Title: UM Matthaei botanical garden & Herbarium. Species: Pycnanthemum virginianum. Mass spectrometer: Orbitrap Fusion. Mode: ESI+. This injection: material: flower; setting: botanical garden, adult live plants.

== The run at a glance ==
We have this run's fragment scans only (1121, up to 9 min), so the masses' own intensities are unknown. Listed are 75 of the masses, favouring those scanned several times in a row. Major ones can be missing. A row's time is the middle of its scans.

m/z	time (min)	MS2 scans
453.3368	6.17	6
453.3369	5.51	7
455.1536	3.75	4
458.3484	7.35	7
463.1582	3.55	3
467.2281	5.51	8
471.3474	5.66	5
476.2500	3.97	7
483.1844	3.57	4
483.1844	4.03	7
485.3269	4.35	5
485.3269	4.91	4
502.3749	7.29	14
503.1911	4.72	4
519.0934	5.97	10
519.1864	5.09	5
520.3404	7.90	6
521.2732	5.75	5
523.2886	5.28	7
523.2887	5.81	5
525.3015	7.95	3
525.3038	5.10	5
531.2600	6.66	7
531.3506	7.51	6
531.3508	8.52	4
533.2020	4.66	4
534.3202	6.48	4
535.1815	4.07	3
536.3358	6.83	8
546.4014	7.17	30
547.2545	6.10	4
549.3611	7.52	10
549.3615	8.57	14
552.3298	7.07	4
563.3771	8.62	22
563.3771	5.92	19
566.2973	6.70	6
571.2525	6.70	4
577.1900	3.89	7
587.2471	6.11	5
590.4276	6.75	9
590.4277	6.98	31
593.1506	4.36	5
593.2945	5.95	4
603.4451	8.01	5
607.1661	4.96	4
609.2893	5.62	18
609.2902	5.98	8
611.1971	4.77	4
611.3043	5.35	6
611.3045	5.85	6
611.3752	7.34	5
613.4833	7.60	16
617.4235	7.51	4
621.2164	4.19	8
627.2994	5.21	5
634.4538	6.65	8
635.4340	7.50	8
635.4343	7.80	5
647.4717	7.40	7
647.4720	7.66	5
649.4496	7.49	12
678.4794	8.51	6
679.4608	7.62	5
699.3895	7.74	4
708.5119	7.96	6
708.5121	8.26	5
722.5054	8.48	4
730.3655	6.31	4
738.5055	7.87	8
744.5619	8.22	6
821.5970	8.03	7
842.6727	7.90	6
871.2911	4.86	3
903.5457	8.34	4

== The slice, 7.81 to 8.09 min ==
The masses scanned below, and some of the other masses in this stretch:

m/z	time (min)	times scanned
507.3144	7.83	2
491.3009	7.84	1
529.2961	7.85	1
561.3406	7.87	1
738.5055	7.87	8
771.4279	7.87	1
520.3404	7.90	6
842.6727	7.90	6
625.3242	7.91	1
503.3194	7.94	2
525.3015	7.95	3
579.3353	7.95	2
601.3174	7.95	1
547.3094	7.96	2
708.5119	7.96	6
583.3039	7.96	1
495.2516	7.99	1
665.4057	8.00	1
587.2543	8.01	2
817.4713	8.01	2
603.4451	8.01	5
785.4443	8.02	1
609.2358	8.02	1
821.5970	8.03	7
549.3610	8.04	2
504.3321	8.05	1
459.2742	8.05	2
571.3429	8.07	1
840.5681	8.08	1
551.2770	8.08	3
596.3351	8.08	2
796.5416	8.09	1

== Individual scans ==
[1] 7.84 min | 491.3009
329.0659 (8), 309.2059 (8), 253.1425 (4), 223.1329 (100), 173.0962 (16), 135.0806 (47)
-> Likely CCCCOCCOCC(O)COc1ccc(C(C)(C)c2ccc(OCC(O)COC)cc2)cc1 (C28H42O7, [M+H]+). (p = 0.76). Class: Benzene and substituted derivatives.
Structure candidates for C28H42O7 [M+H]+, most likely first: 0.76 CCCCOCCOCC(O)COc1ccc(C(C)(C)c2ccc(OCC(O)COC)cc2)cc1 | 0.24 none of these

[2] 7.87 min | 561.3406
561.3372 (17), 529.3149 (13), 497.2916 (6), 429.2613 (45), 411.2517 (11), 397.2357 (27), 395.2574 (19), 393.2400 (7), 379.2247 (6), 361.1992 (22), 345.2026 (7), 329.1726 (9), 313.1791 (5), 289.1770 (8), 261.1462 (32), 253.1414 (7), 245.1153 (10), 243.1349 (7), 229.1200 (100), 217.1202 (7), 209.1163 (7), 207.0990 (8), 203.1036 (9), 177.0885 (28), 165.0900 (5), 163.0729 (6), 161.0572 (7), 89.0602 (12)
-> Mass differences fit CH4O to 529.3149. Tentative composition C30H50NaO8+. Another ion of the same compound would help confirm this. (p = 0.72)

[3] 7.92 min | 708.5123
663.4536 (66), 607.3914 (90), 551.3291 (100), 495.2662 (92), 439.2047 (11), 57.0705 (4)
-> Mass differences fit C2H7N to 663.4536. Formula candidates: C44H71NO4P+, score 0.30.

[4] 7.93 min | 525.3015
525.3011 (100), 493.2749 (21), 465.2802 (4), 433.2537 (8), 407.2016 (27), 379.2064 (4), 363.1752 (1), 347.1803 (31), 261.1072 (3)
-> Mass differences fit CH4O to 493.2749, C2H4O2 to 465.2802. Formula candidates: C35H41O4+, score 0.35.

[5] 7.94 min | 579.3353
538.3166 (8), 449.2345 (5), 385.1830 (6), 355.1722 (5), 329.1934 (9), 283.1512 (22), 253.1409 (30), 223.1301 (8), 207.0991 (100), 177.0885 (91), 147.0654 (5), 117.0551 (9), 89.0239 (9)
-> Fragments with one fitting formula: 117.0551 C5H9O3+.

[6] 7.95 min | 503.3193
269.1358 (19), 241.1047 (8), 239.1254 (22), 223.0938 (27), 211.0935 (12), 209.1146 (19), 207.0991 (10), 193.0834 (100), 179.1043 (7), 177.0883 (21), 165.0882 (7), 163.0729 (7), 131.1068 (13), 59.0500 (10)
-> Fragments with one fitting formula: 131.1068 C7H15O2+.

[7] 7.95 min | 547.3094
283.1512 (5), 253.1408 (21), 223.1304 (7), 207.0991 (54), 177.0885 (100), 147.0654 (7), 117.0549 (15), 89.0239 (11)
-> Fragments with one fitting formula: 147.0654 C6H11O4+, 117.0549 C5H9O3+.

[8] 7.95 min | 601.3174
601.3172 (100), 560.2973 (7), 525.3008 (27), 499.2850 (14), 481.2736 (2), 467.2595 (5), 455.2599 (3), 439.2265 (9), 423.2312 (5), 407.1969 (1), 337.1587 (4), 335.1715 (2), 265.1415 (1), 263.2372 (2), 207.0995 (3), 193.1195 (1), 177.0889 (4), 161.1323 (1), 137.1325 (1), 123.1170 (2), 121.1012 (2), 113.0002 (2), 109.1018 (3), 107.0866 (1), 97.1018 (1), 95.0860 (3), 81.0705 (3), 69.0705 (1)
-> Mass differences fit C6H10O4 to 455.2599. Fragments with one fitting formula: 123.1170 C9H15+, 121.1012 C9H13+, 109.1018 C8H13+, 95.0860 C7H11+.

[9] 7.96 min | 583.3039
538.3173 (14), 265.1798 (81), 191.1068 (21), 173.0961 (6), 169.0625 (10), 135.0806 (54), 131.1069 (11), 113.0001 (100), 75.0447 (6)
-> Ion C30H48O9P+, likely [M+H]+ of C30H47O9P; structure open. (p = 0.89).
Structure candidates for C30H47O9P [M+H]+, most likely first: 0.16 CCCCOCC(O)COc1ccc(C(C)(C)c2ccc(OCC(O)COP(=O)(OC)OCCCC)cc2)cc1 (in silico) | 0.84 none of these

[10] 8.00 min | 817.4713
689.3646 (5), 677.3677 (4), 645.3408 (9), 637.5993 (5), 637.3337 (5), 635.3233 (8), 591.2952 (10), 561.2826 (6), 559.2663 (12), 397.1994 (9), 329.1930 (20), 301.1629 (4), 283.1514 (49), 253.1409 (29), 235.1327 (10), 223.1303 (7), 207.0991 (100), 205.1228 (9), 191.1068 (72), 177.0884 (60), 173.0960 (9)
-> Tentative composition C40H74KO14+. Another ion of the same compound would help confirm this. Much of the strong signal is not assigned to this ion.

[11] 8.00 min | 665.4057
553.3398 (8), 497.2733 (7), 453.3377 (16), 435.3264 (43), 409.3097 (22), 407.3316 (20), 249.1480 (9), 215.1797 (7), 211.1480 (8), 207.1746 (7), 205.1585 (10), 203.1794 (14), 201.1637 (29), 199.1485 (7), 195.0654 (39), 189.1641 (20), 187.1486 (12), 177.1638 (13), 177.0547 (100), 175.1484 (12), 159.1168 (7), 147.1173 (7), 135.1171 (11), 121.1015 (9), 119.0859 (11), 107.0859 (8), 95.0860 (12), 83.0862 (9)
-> Peaks explained: 435.3264 C30H43O2+, 177.0547 C10H9O3+. [M+H]+ of C40H56O8; a weak lead is 3-O-trans-Feruloyleuscaphic acid, COc1cc(C=CC(=O)OC2C(O)CC3(C)C(CCC4(C)C3CC=C3C5C(C(=O)O)(CCC(C)C5(C)O)CCC34C)C2(C)C)ccc1O or something close to it. (p = 0.52). Class: Prenol lipids.
Structure candidates for C40H56O8 [M+H]+, most likely first: 0.14 3-O-trans-Feruloyleuscaphic acid, COc1cc(C=CC(=O)OC2C(O)CC3(C)C(CCC4(C)C3CC=C3C5C(C(=O)O)(CCC(C)C5(C)O)CCC34C)C2(C)C)ccc1O | 0.13 COc1cc(C=CC(=O)OCC2(C)C(O)CCC3(C)C2CCC2(C)C3CC=C3C4C(C(=O)O)(CCC(C)C4(C)O)CCC32C)ccc1O | 0.73 none of these

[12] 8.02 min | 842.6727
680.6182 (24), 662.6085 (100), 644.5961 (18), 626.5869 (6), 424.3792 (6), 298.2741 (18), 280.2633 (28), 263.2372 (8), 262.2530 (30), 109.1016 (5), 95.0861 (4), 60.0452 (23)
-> Mass differences fit C6H10O5 to 680.6182, C6H12O6 to 662.6085. Assigned ions: 662.6085 C42H80NO4+, 262.2530 C18H32N+. Tentatively the lipid HexCer 42:2;O4 (C48H91NO10, [M+H]+). (p = 0.70)

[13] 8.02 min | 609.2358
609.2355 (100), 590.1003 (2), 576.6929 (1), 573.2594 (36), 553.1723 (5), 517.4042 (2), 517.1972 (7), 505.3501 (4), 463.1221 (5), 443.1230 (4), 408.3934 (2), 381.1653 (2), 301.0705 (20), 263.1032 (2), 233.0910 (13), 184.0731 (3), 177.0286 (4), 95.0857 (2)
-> Mass differences fit HCl to 573.2594, C4H8 to 553.1723. Fragments with one fitting formula: 95.0857 C7H11+.

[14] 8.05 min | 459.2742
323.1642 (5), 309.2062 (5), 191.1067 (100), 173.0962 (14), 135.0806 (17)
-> Peaks explained: 309.2062 C18H29O4+, 191.1067 C12H15O2+, 173.0962 C12H13O+, 135.0806 C9H11O+. Likely CCCCOCCOCC(O)COc1ccc(C(C)(C)c2ccc(OCC3CO3)cc2)cc1 (C27H38O6, [M+H]+). (p = 0.71).
Structure candidates for C27H38O6 [M+H]+, most likely first: 0.71 CCCCOCCOCC(O)COc1ccc(C(C)(C)c2ccc(OCC3CO3)cc2)cc1 | 0.29 none of these

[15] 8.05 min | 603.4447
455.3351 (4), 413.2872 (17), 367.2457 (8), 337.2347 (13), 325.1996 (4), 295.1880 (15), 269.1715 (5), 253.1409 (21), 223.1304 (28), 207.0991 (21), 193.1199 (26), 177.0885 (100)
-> Tentative composition C31H64NaO9+. Another ion of the same compound would help confirm this. (p = 0.73)

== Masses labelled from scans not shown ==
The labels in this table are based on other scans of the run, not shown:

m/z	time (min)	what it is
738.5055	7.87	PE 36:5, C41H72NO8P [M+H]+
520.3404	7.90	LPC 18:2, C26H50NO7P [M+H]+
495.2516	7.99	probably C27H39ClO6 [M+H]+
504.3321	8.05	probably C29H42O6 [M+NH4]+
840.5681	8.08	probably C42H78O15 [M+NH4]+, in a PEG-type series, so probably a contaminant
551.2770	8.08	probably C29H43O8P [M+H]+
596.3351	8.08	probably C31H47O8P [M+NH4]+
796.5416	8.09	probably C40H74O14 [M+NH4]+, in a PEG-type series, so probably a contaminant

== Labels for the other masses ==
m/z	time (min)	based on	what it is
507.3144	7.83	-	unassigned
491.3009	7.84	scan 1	likely CCCCOCCOCC(O)COc1ccc(C(C)(C)c2ccc(OCC(O)COC)cc2)cc1, C28H42O7 [M+H]+
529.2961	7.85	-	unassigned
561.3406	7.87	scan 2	tentatively C30H50NaO8+
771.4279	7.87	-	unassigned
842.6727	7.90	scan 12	tentatively HexCer 42:2;O4, C48H91NO10 [M+H]+
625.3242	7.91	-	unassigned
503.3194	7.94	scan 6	unassigned
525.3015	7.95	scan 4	unassigned
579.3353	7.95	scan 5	unassigned
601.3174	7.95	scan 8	unassigned
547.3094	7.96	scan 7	unassigned
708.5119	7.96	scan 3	unassigned
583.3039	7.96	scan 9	probably C30H47O9P [M+H]+
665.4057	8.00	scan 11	tentatively 3-O-trans-Feruloyleuscaphic acid or an isomer, C40H56O8 [M+H]+
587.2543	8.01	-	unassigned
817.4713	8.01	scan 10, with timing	probably [M+K]+ of the molecule that gives 796.5416 (C40H74O14), in a PEG-type series, so probably a contaminant
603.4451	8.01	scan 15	tentatively C31H64NaO9+
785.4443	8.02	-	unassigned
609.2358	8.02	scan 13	unassigned
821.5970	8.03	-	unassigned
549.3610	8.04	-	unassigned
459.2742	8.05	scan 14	likely CCCCOCCOCC(O)COc1ccc(C(C)(C)c2ccc(OCC3CO3)cc2)cc1, C27H38O6 [M+H]+, usually a lab contaminant
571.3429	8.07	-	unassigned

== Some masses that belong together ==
- At 8.09 min, 2 masses probably come from one molecule, C40H74O14, in a PEG-type series, so probably a contaminant: 796.5416 [M+NH4]+ and 817.4713 [M+K]+.